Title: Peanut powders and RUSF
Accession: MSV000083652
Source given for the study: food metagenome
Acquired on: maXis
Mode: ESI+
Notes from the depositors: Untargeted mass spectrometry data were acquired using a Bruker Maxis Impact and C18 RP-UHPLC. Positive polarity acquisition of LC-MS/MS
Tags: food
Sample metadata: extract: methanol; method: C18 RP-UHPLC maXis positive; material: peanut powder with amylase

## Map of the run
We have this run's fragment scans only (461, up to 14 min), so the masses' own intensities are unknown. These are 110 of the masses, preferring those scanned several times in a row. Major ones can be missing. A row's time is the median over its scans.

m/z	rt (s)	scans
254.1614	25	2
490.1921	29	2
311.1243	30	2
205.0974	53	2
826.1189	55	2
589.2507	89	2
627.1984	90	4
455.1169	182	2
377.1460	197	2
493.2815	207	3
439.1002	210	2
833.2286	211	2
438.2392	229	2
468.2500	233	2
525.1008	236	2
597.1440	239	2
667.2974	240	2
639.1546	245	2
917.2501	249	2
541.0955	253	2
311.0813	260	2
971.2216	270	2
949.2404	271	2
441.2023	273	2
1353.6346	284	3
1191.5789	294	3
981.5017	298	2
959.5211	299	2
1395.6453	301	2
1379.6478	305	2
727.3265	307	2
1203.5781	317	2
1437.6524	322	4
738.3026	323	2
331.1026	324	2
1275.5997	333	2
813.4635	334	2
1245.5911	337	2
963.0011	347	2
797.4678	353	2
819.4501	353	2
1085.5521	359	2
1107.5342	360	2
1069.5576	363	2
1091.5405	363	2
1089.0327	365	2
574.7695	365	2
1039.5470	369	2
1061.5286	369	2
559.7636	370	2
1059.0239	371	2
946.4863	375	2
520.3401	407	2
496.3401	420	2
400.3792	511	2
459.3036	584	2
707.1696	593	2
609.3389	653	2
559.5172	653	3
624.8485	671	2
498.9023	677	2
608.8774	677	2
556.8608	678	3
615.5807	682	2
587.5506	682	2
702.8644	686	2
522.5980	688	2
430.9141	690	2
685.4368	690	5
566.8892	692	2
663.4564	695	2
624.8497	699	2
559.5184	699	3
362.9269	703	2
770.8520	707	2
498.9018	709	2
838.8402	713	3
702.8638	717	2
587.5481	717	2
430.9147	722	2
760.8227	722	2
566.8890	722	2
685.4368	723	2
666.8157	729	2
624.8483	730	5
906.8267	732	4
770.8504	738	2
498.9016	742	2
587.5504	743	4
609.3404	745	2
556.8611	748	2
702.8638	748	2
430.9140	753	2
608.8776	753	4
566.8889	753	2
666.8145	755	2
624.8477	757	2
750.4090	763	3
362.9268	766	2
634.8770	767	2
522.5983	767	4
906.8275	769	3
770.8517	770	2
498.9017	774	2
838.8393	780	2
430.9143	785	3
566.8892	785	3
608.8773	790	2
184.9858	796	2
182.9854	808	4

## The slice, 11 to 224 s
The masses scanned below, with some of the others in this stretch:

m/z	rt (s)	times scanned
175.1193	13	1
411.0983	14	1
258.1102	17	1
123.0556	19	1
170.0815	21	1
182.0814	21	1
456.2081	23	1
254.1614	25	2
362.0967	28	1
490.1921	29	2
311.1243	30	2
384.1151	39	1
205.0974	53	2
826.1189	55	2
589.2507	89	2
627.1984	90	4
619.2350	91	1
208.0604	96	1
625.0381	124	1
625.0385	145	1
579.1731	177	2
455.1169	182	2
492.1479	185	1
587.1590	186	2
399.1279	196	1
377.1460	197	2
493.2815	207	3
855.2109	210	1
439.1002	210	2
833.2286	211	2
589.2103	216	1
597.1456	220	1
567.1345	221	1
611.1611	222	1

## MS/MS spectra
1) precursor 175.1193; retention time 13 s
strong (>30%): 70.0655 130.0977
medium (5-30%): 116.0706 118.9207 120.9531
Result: Likely Arginine, NC(N)=NCCCC(N)C(=O)O or a close isomer (C6H14N4O2, [M+H]+). Estimated probability 0.72.
Peak assignments: 70.0655 C4H8N+; 116.0706 C5H10NO2+; 130.0977 C5H12N3O+
Chance of each structure for C6H14N4O2 [M+H]+: Arginine, NC(N)=NCCCC(N)C(=O)O (29%); other (71%)

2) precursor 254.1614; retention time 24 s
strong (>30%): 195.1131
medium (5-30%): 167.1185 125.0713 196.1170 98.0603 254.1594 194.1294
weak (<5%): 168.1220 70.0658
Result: [M+H]+ of C11H19N5O2; a weak lead is Verpacamide A, NC(N)=NCCCC1NC(=O)C2CCCN2C1=O or something close to it. Estimated probability 0.68.
Peak assignments: 98.0603 C5H8NO+; 125.0713 C6H9N2O+; 167.1185 C9H15N2O+; 194.1294 C10H16N3O+; 195.1131 C10H15N2O2+; 254.1594 C11H20N5O2+ (precursor)

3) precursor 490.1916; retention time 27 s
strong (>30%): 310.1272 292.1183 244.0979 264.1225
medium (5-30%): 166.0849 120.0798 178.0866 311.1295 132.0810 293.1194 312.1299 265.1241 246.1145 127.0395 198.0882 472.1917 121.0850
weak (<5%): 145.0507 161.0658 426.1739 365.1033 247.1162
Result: Likely formula C21H31NO12 ([M+H]+, ion C21H32NO12+). Estimated probability 0.98.
Peak assignments: 127.0395 C6H7O3+; 132.0810 C9H10N+; 145.0507 C6H9O4+; 178.0866 C10H12NO2+; 244.0979 C14H14NO3+; 292.1183 C15H18NO5+
Chance of each structure for C21H31NO12 [M+H]+: O=C(O)C(Cc1ccccc1)NCC1(O)OCC(O)C(OC2OC(CO)C(O)C(O)C2O)C1O (24%); O=C(O)C(Cc1ccccc1)NCC1(O)OC(CO)C(OC2OC(CO)C(O)C(O)C2O)C1O (in silico) (6%); other (70%)

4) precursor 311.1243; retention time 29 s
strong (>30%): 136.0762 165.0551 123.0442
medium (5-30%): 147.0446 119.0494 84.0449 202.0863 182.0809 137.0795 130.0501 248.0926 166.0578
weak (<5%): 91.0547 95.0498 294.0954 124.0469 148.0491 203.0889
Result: C14H18N2O6, seen as [M+H]+. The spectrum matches Glutamyltyrosine, NC(CCC(=O)NC(Cc1ccc(O)cc1)C(=O)O)C(=O)O (MSI level 2).
Peak assignments: 84.0449 C4H6NO+; 91.0547 C7H7+ benzyl/tropylium; 95.0498 C6H7O+ from *c1ccc(O)cc1; 119.0494 C8H7O+; 123.0442 C7H7O2+; 130.0501 C5H8NO3+ from *C(=O)CCC(N)C(=O)O; 136.0762 C8H10NO+ tyrosine immonium; 147.0446 C9H7O2+; 165.0551 C9H9O3+ from *C(Cc1ccc(O)cc1)C(=O)O; 182.0809 C9H12NO3+ from *NC(Cc1ccc(O)cc1)C(=O)O; 202.0863 C12H12NO2+; 248.0926 C13H14NO4+

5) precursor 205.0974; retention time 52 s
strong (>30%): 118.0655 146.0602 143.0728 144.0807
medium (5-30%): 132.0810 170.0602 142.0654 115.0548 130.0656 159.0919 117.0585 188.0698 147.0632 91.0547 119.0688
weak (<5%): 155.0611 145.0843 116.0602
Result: [M+H]+, C11H12N2O2, NC(Cc1c[nH]c2ccccc12)C(=O)O, Tryptophan [level 2].
Peak assignments: 91.0547 C7H7+; 115.0548 C9H7+; 117.0585 C8H7N+•; 118.0655 C8H8N+ from *c1c[nH]c2ccccc12; 130.0656 C9H8N+ indolylmethyl (quinolinium); 132.0810 C9H10N+ from *Cc1c[nH]c2ccccc12; 142.0654 C10H8N+; 143.0728 C10H9N+•; 144.0807 C10H10N+; 146.0602 C9H8NO+; 159.0919 C10H11N2+ tryptophan immonium; 170.0602 C11H8NO+

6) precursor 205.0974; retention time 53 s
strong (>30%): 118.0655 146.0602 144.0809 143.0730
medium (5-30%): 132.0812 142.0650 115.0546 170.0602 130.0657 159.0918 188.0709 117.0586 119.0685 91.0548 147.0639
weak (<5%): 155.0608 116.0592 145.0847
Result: C11H12N2O2, seen as [M+H]+. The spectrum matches Tryptophan, NC(Cc1c[nH]c2ccccc12)C(=O)O (MSI level 2).
Peak assignments: 91.0548 C7H7+; 115.0546 C9H7+; 118.0655 C8H8N+ from *c1c[nH]c2ccccc12; 130.0657 C9H8N+ indolylmethyl (quinolinium); 132.0812 C9H10N+ from *Cc1c[nH]c2ccccc12; 142.0650 C10H8N+; 143.0730 C10H9N+•; 144.0809 C10H10N+; 146.0602 C9H8NO+; 159.0918 C10H11N2+ tryptophan immonium; 170.0602 C11H8NO+; 188.0709 C11H10NO2+

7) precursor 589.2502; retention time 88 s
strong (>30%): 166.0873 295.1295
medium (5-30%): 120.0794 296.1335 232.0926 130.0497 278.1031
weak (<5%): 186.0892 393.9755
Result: The ion is C28H37N4O10+. Estimated probability 1.00.
Peak assignments: 130.0497 C5H8NO3+; 166.0873 C9H12NO2+; 232.0926 C8H14N3O5+; 278.1031 C14H16NO5+; 295.1295 C14H19N2O5+

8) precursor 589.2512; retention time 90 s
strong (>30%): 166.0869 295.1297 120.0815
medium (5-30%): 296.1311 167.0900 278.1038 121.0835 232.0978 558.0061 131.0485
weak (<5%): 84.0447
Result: The ion is C28H37N4O10+. Estimated probability 1.00.
Peak assignments: 84.0447 C4H6NO+; 120.0815 C8H10N+; 166.0869 C9H12NO2+; 232.0978 C13H14NO3+; 278.1038 C14H16NO5+; 295.1297 C14H19N2O5+

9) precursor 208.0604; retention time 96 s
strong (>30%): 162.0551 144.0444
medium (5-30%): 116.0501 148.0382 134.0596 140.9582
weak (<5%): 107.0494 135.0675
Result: Likely formula C10H9NO4 ([M+H]+, ion C10H10NO4+). Estimated probability 0.99. Class: Indoles and derivatives.
Peak assignments: 107.0494 C7H7O+; 116.0501 C8H6N+; 134.0596 C8H8NO+; 144.0444 C9H6NO+; 162.0551 C9H8NO2+
Chance of each structure for C10H9NO4 [M+H]+: 2-(7-hydroxy-2-oxo-1,3-dihydroindol-3-yl)acetic acid, O=C(O)CC1C(=O)Nc2c(O)cccc21 (14%); 2-(6-hydroxy-2-oxo-1,3-dihydroindol-3-yl)acetic acid, O=C(O)CC1C(=O)Nc2cc(O)ccc21 (5%); 2-(5-hydroxy-2-oxo-1,3-dihydroindol-3-yl)acetic acid, O=C(O)CC1C(=O)Nc2ccc(O)cc21 (in silico) (3%); other (78%)

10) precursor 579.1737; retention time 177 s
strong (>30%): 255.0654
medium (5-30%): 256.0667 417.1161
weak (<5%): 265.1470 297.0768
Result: Likely formula C27H30O14 ([M+H]+, ion C27H31O14+). Estimated probability 0.95.
Peak assignments: 255.0654 C15H11O4+

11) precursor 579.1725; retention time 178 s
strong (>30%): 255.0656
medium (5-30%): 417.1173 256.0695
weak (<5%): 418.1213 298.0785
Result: Likely formula C27H30O14 ([M+H]+, ion C27H31O14+). Estimated probability 0.95.
Peak assignments: 255.0656 C15H11O4+

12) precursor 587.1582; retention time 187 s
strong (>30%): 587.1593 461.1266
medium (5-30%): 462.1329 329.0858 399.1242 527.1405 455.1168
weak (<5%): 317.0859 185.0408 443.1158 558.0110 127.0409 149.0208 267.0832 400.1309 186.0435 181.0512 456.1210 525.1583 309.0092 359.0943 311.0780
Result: [M+Na]+ of C23H32O16; a weak lead is Cc1occc(=O)c1OC1OC(COC(=O)CC(C)(O)CC(=O)O)C(O)C(O)C1OC1OCC(O)(CO)C1O or something close to it. Estimated probability 0.67.
Peak assignments: 149.0208 C6H6NaO3+; 317.0859 C11H18NaO9+; 329.0858 C12H18NaO9+; 443.1158 C17H24NaO12+; 455.1168 C18H24NaO12+; 461.1266 C17H26NaO13+; 587.1593 C23H32NaO16+ (precursor)

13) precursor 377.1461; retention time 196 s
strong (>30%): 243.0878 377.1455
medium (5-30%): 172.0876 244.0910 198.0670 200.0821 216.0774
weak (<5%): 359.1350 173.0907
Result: Putatively Riboflavin (C17H20N4O6, [M+H]+): c12nc(=O)[nH]c(=O)c-1nc1cc(C)c(C)cc1n2CC(O)C(O)C(O)CO.
Peak assignments: 172.0876 C10H10N3+; 198.0670 C11H8N3O+; 200.0821 C11H10N3O+; 359.1350 C17H19N4O5+; 377.1455 C17H21N4O6+ (precursor)

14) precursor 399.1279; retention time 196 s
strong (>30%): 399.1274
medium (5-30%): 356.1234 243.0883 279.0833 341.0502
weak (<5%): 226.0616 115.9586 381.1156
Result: Appears at about the same time as scan 13, and together they fit one molecule, C17H20N4O6, as [M+H]+ there and [M+Na]+ here. Likely Riboflavin, Cc1cc2nc3c(=O)[nH]c(=O)nc-3n(CC(O)C(O)C(O)CO)c2cc1C (C17H20N4O6, [M+Na]+). This ion alone may not settle the call. Estimated probability 0.89.
Peak assignments: 226.0616 C12H8N3O2+; 243.0883 C12H11N4O2+ from *n1c2nc(=O)[nH]c(=O)c-2nc2cc(C)c(C)cc21; 279.0833 C10H14N3NaO5+•; 341.0502 C13H10N4NaO6+; 356.1234 C16H19N3NaO5+; 399.1274 C17H20N4NaO6+ (precursor)

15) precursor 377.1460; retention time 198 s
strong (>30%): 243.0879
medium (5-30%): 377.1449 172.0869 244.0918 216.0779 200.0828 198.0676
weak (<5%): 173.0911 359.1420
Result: Putatively Riboflavin (C17H20N4O6, [M+H]+): Cc1cc2nc3c(=O)[nH]c(=O)nc-3n(CC(O)C(O)C(O)CO)c2cc1C.
Peak assignments: 172.0869 C10H10N3+; 200.0828 C11H10N3O+; 243.0879 C12H11N4O2+ from *n1c2nc(=O)[nH]c(=O)c-2nc2cc(C)c(C)cc21; 377.1449 C17H21N4O6+ (precursor)

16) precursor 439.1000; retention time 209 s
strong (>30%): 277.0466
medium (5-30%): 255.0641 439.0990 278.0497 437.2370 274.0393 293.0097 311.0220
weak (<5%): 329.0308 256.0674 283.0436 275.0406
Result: Likely formula C21H20O9 ([M+Na]+, ion C21H20NaO9+).

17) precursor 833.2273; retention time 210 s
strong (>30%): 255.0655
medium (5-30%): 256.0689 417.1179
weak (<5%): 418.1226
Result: The ion is C42H41O18+. Estimated probability 0.96.
Peak assignments: 255.0655 C15H11O4+; 417.1179 C21H21O9+

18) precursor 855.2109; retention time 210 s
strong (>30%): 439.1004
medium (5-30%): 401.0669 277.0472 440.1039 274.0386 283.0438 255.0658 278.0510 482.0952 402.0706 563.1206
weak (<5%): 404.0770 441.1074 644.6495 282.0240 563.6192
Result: Appears at about the same time as scan 16, and together they fit one molecule, C21H20O9, as [M+Na]+ there and [2M+Na]+ here. That would make the ion C42H40NaO18+.
Peak assignments: 255.0658 C15H11O4+; 277.0472 C15H10NaO4+; 283.0438 C10H12NaO8+; 401.0669 C23H13O7+; 439.1004 C21H20NaO9+; 563.1206 C29H23O12+

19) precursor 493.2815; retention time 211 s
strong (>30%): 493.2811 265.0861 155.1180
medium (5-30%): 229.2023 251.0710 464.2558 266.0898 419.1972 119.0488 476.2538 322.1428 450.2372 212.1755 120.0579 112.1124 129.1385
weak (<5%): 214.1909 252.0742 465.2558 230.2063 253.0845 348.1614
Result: [M+H]+ of C28H36N4O4; a weak lead is O=C1C2c3cc(ccc3OC2c2ccc(O)cc2)C2CC(O)=NCCCN1CCCCNCCCN2 or something close to it. Estimated probability 0.51.
Peak assignments: 112.1124 C7H14N+; 119.0488 C8H7O+; 129.1385 C7H17N2+; 155.1180 C8H15N2O+; 212.1755 C11H22N3O+; 229.2023 C11H25N4O+; 251.0710 C16H11O3+; 265.0861 C17H13O3+; 348.1614 C22H22NO3+; 419.1972 C25H27N2O4+; 464.2558 C27H34N3O4+; 476.2538 C28H34N3O4+; 493.2811 C28H37N4O4+ (precursor)
Chance of each structure for C28H36N4O4 [M+H]+: O=C1C2c3cc(ccc3OC2c2ccc(O)cc2)C2CC(O)=NCCCN1CCCCNCCCN2 (35%); O=C1CC2NCCCNCCCCN(CCCN1)C(=O)C=Cc1ccc(O)c(c1)Oc1ccc2cc1 (12%); O=C1CC2NCCCNCCCCN(CCCN1)C(=O)C1c3c(cccc32)OC1c1ccc(O)cc1 (11%); O=C1CC2NCCCCNCCCN(CCCN1)C(=O)C1c3cc2ccc3OC1c1ccc(O)cc1 (6%); other (36%)

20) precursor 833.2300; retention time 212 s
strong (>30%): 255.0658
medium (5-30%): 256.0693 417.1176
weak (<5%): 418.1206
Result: The ion is C42H41O18+. Estimated probability 0.96.
Peak assignments: 255.0658 C15H11O4+; 417.1176 C21H21O9+

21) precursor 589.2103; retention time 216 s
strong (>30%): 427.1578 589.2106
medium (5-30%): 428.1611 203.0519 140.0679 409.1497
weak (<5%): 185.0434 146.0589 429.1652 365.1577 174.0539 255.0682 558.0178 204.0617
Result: Likely formula C24H38O15 ([M+Na]+, ion C24H38NaO15+). Estimated probability 0.76.
Peak assignments: 185.0434 C6H10NaO5+; 427.1578 C18H28NaO10+; 589.2106 C24H38NaO15+ (precursor)
Chance of each structure for C24H38O15 [M+Na]+: CC(=CC=CCC(C)C(O)CC(=O)O)C(=O)OCC1OC(OC2(CO)OC(CO)C(O)C2O)C(O)C(O)C1O (13%); other (87%)

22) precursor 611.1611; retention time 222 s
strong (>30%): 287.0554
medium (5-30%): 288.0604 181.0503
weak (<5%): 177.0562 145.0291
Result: The ion is C27H31O16+. Estimated probability 0.99. Class: Flavonoids.
Peak assignments: 181.0503 C9H9O4+; 287.0554 C15H11O6+

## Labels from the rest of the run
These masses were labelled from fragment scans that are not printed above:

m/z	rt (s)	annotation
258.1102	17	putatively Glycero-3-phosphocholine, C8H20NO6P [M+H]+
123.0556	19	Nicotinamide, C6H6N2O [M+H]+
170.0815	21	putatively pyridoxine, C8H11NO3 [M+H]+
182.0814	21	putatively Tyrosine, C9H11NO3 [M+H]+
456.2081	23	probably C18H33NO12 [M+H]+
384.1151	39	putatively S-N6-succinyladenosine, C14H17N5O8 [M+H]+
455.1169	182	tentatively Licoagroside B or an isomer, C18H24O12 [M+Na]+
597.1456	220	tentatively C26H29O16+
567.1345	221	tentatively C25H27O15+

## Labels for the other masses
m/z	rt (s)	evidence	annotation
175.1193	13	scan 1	likely Arginine or an isomer, C6H14N4O2 [M+H]+
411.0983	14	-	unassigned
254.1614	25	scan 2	tentatively Verpacamide A or an isomer, C11H19N5O2 [M+H]+
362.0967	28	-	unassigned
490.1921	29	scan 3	probably C21H31NO12 [M+H]+
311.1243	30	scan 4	putatively Glutamyltyrosine, C14H18N2O6 [M+H]+
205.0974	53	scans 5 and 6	putatively Tryptophan, C11H12N2O2 [M+H]+
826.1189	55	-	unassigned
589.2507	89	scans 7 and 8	C28H37N4O10+
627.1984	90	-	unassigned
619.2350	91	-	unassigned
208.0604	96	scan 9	probably C10H9NO4 [M+H]+
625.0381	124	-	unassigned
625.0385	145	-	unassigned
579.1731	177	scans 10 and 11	probably C27H30O14 [M+H]+
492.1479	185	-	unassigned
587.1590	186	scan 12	tentatively Cc1occc(=O)c1OC1OC(COC(=O)CC(C)(O)CC(=O)O)C(O)C(O)C1OC1OCC(O)(CO)C1O or an isomer, C23H32O16 [M+Na]+
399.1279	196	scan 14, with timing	probably [M+Na]+ of the molecule that gives 377.1460 (putatively Riboflavin)
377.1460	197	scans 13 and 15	putatively Riboflavin, C17H20N4O6 [M+H]+
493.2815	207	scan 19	tentatively O=C1C2c3cc(ccc3OC2c2ccc(O)cc2)C2CC(O)=NCCCN1CCCCNCCCN2 or an isomer, C28H36N4O4 [M+H]+
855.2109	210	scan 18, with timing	probably [2M+Na]+ of the molecule that gives 439.1002 (C21H20O9)
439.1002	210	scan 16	probably C21H20O9 [M+Na]+
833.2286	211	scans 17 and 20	C42H41O18+
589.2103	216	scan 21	probably C24H38O15 [M+Na]+
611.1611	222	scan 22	C27H31O16+

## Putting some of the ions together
- At 197 s, 2 masses probably come from one molecule, putatively Riboflavin (C17H20N4O6): 377.1460 [M+H]+ and 399.1279 [M+Na]+.
- At 210 s, 2 masses probably come from one molecule, C21H20O9: 439.1002 [M+Na]+ and 855.2109 [2M+Na]+.